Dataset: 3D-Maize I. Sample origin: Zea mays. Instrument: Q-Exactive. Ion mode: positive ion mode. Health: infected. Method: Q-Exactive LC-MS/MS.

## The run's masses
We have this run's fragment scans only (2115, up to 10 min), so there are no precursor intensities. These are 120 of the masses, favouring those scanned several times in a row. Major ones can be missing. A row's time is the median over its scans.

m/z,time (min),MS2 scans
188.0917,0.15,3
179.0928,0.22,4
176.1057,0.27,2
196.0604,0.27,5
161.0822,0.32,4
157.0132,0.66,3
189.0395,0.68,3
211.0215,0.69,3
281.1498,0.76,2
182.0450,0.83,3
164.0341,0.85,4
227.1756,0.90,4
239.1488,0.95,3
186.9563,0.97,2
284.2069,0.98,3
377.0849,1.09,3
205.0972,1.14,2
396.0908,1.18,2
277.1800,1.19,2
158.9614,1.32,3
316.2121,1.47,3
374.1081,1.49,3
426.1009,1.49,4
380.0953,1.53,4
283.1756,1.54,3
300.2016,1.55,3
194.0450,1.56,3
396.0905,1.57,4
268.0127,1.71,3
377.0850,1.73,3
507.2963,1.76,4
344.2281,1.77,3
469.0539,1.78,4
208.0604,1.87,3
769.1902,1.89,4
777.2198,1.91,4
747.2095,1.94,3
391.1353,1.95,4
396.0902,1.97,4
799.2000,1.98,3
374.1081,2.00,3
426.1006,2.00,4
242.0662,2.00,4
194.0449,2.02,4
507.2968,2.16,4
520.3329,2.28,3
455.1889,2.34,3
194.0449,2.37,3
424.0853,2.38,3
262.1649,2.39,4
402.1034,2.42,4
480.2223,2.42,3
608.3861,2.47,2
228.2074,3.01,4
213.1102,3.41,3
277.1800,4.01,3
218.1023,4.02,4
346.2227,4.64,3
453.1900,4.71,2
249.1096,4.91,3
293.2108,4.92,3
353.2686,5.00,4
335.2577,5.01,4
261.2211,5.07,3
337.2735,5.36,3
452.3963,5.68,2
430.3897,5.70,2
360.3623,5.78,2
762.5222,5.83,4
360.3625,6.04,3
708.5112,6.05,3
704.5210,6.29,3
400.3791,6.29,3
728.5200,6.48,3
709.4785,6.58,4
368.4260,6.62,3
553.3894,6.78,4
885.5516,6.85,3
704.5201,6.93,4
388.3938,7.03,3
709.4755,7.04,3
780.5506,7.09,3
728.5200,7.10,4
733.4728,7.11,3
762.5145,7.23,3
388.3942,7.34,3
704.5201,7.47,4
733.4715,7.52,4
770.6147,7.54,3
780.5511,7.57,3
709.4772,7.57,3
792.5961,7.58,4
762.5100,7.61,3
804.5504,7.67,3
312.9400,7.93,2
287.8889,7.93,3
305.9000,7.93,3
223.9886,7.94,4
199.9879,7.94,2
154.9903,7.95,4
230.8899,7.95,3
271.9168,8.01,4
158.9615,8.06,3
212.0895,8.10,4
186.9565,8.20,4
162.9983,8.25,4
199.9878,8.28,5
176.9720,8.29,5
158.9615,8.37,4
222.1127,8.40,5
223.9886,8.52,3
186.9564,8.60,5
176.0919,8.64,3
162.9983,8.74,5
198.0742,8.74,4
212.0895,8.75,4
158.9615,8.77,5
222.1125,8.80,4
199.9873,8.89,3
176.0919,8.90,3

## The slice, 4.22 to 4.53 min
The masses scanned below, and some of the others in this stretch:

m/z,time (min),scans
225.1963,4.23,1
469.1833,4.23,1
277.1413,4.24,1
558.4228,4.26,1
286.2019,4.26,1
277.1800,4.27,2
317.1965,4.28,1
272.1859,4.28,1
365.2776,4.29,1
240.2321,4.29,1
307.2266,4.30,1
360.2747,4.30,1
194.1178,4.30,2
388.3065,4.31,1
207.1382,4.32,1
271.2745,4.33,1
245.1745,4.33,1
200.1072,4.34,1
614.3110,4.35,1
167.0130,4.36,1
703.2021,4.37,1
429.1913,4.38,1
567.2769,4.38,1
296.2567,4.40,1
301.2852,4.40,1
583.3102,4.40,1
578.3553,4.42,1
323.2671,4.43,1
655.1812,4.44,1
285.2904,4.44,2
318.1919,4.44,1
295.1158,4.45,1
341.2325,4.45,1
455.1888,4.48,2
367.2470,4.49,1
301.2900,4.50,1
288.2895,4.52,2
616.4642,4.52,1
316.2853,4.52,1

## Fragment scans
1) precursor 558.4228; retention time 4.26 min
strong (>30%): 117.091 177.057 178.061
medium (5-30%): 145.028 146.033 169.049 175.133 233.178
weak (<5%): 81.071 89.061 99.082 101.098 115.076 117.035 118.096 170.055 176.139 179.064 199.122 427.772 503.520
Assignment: Ion formula probably C27H60NO10+. Confidence 0.72.
Annotated peaks: 115.076 C6H11O2+; 117.091 C6H13O2+; 145.028 C9H5O2+; 169.049 C8H9O4+; 175.133 C9H19O3+; 233.178 C15H23NO+•

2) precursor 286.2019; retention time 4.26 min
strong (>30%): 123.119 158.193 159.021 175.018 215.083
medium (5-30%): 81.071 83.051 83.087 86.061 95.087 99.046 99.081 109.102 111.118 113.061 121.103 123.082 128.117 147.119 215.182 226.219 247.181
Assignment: The ion is C15H28NO4+. A better scan would help confirm this. Much of the strong signal is not assigned to this ion.

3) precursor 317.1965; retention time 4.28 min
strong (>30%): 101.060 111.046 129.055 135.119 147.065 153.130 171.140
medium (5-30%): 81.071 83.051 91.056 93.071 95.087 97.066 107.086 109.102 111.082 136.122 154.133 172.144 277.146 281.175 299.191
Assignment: Ion formula probably C16H29O6+. Another ion of the same compound would help confirm this. Much of the strong signal is not assigned to this ion.

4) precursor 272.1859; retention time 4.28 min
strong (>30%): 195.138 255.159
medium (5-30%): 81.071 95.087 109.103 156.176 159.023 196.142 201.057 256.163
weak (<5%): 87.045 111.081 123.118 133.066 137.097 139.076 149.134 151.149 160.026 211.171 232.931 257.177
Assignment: Ion C14H26NO4+, likely [M+NH4]+ of C14H22O4; structure open. A better scan would help confirm this. Confidence 0.92.
Annotated peaks: 139.076 C8H11O2+ (loss of C6H15NO2); 156.176 C10H22N+ (loss of C4H4O4); 195.138 C12H19O2+ (loss of C2H7NO2); 255.159 C14H23O4+ (loss of NH3)

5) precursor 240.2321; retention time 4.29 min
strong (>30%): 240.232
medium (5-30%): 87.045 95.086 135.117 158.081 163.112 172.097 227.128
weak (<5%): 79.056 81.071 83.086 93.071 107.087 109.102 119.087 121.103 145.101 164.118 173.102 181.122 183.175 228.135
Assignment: Ion formula probably C15H30NO+. This spectrum alone may not be enough to confirm it.

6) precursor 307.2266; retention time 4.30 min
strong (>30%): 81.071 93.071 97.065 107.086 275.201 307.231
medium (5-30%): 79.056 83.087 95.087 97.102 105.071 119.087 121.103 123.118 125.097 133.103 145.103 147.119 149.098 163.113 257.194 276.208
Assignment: The ion is C19H31O3+. A better scan would help confirm this. Confidence 0.98.
Ranked candidates for C19H30O3 [M+H]+: CCC=CCC1=C(CCCCCCCC(=O)OC)CCC1=O (in silico) 6%; CCCC=CC1=C(CCCCCCCC(=O)OC)C(=O)CC1 4%; none of these 90%
Annotated peaks: 81.071 C6H9+; 97.065 C6H9O+; 97.102 C7H13+; 107.086 C8H11+; 123.118 C9H15+ (loss of C10H16O3); 125.097 C8H13O+ (loss of C11H18O2); 275.201 C18H27O2+ (loss of CH4O); 276.208 C18H28O2+•; 307.231 C19H31O3+ precursor

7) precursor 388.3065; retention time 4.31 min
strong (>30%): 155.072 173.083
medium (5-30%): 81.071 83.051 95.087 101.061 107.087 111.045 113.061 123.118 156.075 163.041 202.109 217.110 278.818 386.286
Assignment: Ion formula probably C21H42NO5+. A better scan would help confirm this.

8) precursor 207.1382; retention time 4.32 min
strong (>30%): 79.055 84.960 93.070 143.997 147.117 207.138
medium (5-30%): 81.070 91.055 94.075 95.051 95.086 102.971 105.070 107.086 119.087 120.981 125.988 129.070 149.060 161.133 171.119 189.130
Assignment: The ion is C13H19O2+. Confidence 0.99.
Annotated peaks: 79.055 C6H7+ (loss of C7H12O2); 81.070 C6H9+ (loss of C7H10O2); 91.055 C7H7+ (loss of C6H12O2); 93.070 C7H9+ (loss of C6H10O2); 95.086 C7H11+ (loss of C6H8O2); 105.070 C8H9+ (loss of C5H10O2); 107.086 C8H11+ (loss of C5H8O2); 129.070 C10H9+; 147.117 C11H15+ (loss of C2H4O2); 149.060 C9H9O2+ (loss of C4H10); 161.133 C12H17+ (loss of CH2O2); 207.138 C13H19O2+ precursor

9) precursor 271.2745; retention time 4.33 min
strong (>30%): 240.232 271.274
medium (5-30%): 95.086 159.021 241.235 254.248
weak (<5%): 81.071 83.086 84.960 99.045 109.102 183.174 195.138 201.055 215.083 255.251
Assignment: [M+H]+ of C16H34N2O; a weak lead is N-[3-(methylamino)propyl]dodecanamide, CCCCCCCCCCCC(=O)NCCCNC or something close to it. Confidence 0.65.
Annotated peaks: 95.086 C7H11+; 240.232 C15H30NO+ (loss of CH5N); 254.248 C16H32NO+ (loss of NH3); 271.274 C16H35N2O+ precursor

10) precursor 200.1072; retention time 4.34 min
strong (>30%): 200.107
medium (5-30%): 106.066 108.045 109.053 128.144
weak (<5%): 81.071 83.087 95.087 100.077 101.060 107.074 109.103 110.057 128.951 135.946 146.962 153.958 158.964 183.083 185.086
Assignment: Ion C13H14NO+, likely [M+H]+ of C13H13NO; structure open. Confidence 0.87. Class: Benzene and substituted derivatives. A better scan would help confirm this.
Annotated peaks: 106.066 C7H8N+ (loss of C6H6O); 107.074 C7H9N+•; 108.045 C6H6NO+ (loss of C7H8); 109.053 C6H7NO+•; 200.107 C13H14NO+ precursor

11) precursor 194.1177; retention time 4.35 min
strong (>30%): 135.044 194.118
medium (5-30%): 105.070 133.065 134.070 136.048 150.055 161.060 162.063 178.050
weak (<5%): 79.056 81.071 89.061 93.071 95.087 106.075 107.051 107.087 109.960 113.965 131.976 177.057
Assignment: Ion C11H16NO2+, likely [M+H]+ of C11H15NO2; structure open. Confidence 0.81.
Annotated peaks: 105.070 C8H9+ (loss of C3H7NO2); 133.065 C9H9O+ (loss of C2H7NO); 135.044 C8H7O2+ (loss of C3H9N); 150.055 C8H8NO2+ (loss of C3H8); 194.118 C11H16NO2+ precursor

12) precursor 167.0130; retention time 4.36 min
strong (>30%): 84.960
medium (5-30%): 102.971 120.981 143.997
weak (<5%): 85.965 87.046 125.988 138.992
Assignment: Reads as inorganic or metal-containing ion. Confidence 0.80.

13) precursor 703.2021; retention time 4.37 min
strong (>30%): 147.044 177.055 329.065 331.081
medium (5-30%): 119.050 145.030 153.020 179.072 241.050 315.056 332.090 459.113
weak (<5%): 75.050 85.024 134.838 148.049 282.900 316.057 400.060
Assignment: Ion formula probably C37H35O14+. Confidence 0.51.
Annotated peaks: 147.044 C9H7O2+; 177.055 C10H9O3+; 241.050 C14H9O4+; 315.056 C9H15O12+; 329.065 C17H13O7+; 331.081 C17H15O7+; 332.090 C17H16O7+•; 459.113 C19H23O13+

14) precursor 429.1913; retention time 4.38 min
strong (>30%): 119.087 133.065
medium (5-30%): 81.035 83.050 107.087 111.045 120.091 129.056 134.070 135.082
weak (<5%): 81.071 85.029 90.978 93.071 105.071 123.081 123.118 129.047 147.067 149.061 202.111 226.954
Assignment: Ion formula probably C24H29O7+. A better scan would help confirm this. Much of the strong signal is not assigned to this ion.

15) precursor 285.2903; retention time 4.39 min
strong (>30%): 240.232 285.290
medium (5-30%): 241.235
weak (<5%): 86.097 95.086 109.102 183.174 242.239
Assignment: [M+H]+ of C17H36N2O; probably N-[3-(Dimethylamino)propyl]dodecanamide, CCCCCCCCCCCC(=O)NCCCN(C)C or a near isomer. Confidence 0.90. Class: Fatty Acyls.
Annotated peaks: 240.232 C15H30NO+ (loss of C2H7N); 285.290 C17H37N2O+ precursor

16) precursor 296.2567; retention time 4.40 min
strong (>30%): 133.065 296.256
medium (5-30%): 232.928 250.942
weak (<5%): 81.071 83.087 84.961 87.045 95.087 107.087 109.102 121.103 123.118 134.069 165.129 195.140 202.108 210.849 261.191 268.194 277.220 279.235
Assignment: Ion formula probably C16H35NNaO2+. Another ion of the same compound would help confirm this.

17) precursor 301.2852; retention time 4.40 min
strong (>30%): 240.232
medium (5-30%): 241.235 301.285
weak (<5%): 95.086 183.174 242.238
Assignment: [M+H]+ of C17H36N2O2; probably lauramidopropyl dimethylamine oxide, CCCCCCCCCCCC(=O)NCCC[N+](C)(C)[O-] or a near isomer. Confidence 0.76. Class: Fatty Acyls.
Annotated peaks: 240.232 C15H30NO+ (loss of C2H7NO); 301.285 C17H37N2O2+ precursor

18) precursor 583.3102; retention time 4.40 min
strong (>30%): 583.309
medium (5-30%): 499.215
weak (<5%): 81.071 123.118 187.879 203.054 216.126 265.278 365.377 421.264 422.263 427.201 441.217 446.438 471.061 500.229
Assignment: Ion C28H48NaO11+, likely [M+Na]+ of C28H48O11; structure open. Another ion of the same compound would help confirm this. Confidence 0.87.
Annotated peaks: 123.118 C9H15+; 203.054 C6H12NaO6+; 499.215 C22H36NaO11+ (loss of C6H12); 583.309 C28H48NaO11+ precursor

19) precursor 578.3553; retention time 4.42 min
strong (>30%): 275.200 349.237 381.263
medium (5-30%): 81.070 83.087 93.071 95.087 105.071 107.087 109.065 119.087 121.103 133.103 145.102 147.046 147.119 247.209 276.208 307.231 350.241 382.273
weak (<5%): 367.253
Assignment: Appears at about the same time as scan 18, and together they fit one molecule, C28H48O11, as [M+Na]+ there and [M+NH4]+ here. That would make the ion C28H52NO11+.
Annotated peaks: 81.070 C6H9+; 93.071 C7H9+; 109.065 C7H9O+; 145.102 C11H13+; 275.200 C18H27O2+; 276.208 C18H28O2+•; 381.263 C22H37O5+ (loss of C6H15NO6); 382.273 C25H36NO2+

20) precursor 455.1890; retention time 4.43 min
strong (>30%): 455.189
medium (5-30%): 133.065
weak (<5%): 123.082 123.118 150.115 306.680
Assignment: Tentatively 1,4,7,14,17,20-hexaoxacyclohexacosane-8,13,21,26-tetrone, O=C1CCCCC(=O)OCCOCCOC(=O)CCCCC(=O)OCCOCCO1 (C20H32O10, [M+Na]+). Confidence 0.64. Class: Carboxylic acids and derivatives. Another ion of the same compound would help confirm this.
Annotated peaks: 123.082 C8H11O+; 123.118 C9H15+; 133.065 C9H9O+; 455.189 C20H32NaO10+ precursor

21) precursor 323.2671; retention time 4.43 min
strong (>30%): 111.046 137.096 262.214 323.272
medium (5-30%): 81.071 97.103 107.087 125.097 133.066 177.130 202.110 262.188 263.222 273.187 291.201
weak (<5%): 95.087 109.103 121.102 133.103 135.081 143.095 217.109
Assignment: Appears at about the same time as scan 17, and the two masses fit one molecule, C17H36N2O2, as [M+H]+ there and [M+Na]+ here. [M+Na]+ of C17H36N2O2; probably lauramidopropyl dimethylamine oxide, CCCCCCCCCCCC(=O)NCCC[N+](C)(C)[O-] or a near isomer. Confidence 0.71. Class: Fatty Acyls. Another ion of the same compound would help confirm this.
Annotated peaks: 81.071 C6H9+; 121.102 C9H13+; 125.097 C8H13O+; 135.081 C9H11O+; 137.096 C9H13O+; 262.214 C15H29NNaO+ (loss of C2H7NO)

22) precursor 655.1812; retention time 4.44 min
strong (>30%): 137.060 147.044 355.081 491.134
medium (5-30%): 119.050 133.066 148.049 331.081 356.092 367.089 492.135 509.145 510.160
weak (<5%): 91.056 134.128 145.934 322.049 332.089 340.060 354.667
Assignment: Ion C36H31O12+, likely [M+H]+ of C36H30O12; structure open. Confidence 0.72.
Annotated peaks: 119.050 C8H7O+; 133.066 C9H9O+; 137.060 C8H9O2+; 147.044 C9H7O2+; 331.081 C17H15O7+; 355.081 C19H15O7+; 367.089 C13H19O12+; 491.134 C27H23O9+ (loss of C9H8O3); 509.145 C27H25O10+ (loss of C9H6O2)

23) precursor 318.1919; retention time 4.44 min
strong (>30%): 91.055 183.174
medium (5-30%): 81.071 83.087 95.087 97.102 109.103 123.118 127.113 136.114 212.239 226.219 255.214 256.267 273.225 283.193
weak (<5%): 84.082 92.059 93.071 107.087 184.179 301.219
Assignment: Low-mass fragments fit 127.113 C8H15O+, 97.102 C7H13+, 95.087 C7H11+, 91.055 C7H7+. Commonly read as 91.055 (benzyl or tropylium), though other structures fit. Tentative formulas, best first: C15H28NO6+, score 0.33.

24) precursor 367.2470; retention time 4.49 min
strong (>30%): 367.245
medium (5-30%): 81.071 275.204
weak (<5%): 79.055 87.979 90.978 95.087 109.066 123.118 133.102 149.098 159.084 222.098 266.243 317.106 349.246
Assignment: Low-mass fragments fit 133.102 C10H13+, 123.118 C9H15+, 109.066 C7H9O+.

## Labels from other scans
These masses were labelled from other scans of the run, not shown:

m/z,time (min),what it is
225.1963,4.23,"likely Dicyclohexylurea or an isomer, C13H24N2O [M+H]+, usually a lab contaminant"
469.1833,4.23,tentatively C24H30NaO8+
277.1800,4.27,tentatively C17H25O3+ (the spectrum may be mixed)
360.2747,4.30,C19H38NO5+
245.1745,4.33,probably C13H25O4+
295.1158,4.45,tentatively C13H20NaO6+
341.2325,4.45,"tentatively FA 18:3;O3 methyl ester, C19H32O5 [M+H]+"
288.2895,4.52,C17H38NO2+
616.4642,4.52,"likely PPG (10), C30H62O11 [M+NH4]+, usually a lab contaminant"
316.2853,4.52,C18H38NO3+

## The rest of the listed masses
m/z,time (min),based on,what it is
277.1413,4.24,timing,probably [M+Na]+ of the molecule that gives 272.1859 (C14H22O4)
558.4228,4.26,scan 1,tentatively C27H60NO10+
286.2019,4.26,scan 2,probably C15H28NO4+ (the spectrum may be mixed)
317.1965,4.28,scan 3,tentatively C16H29O6+ (the spectrum may be mixed)
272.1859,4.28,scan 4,probably C14H22O4 [M+NH4]+
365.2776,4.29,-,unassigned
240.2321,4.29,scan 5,tentatively C15H30NO+
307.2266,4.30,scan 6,probably C19H31O3+
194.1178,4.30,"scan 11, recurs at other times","probably C11H15NO2 [M+H]+ (perhaps background, or a peak's tail)"
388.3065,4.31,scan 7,tentatively C21H42NO5+
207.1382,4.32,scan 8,C13H19O2+
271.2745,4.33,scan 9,"tentatively N-[3-(methylamino)propyl]dodecanamide or an isomer, C16H34N2O [M+H]+, usually a lab contaminant"
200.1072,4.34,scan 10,probably C13H13NO [M+H]+
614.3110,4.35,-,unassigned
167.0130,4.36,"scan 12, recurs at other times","probably an inorganic or metal-containing ion (perhaps background, or a peak's tail)"
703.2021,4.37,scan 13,tentatively C37H35O14+
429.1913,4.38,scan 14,tentatively C24H29O7+ (the spectrum may be mixed)
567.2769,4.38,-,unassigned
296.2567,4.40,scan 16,tentatively C16H35NNaO2+
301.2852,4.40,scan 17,"likely lauramidopropyl dimethylamine oxide or an isomer, C17H36N2O2 [M+H]+, usually a lab contaminant"
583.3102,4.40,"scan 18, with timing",probably [M+Na]+ of the molecule that gives 578.3553 (C28H48O11)
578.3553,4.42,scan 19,probably C28H48O11 [M+NH4]+
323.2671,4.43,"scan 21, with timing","probably [M+Na]+ of the molecule that gives 301.2852 (likely lauramidopropyl dimethylamine oxide or an isomer), usually a lab contaminant"
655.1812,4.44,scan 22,probably C36H30O12 [M+H]+
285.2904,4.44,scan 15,"likely N-[3-(Dimethylamino)propyl]dodecanamide or an isomer, C17H36N2O [M+H]+, usually a lab contaminant"
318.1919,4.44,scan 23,unassigned
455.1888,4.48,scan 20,"tentatively 1,4,7,14,17,20-hexaoxacyclohexacosane-8,13,21,26-tetrone, C20H32O10 [M+Na]+, usually a lab contaminant"
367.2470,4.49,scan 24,unassigned
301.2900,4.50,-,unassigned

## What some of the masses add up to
- At 4.28 min, 2 masses probably come from one molecule, C14H22O4: 272.1859 [M+NH4]+ and 277.1413 [M+Na]+.
- At 4.40 min, 2 masses probably come from one molecule, likely lauramidopropyl dimethylamine oxide or an isomer (C17H36N2O2), usually a lab contaminant: 301.2852 [M+H]+ and 323.2671 [M+Na]+.
- At 4.42 min, 2 masses probably come from one molecule, C28H48O11: 578.3553 [M+NH4]+ and 583.3102 [M+Na]+.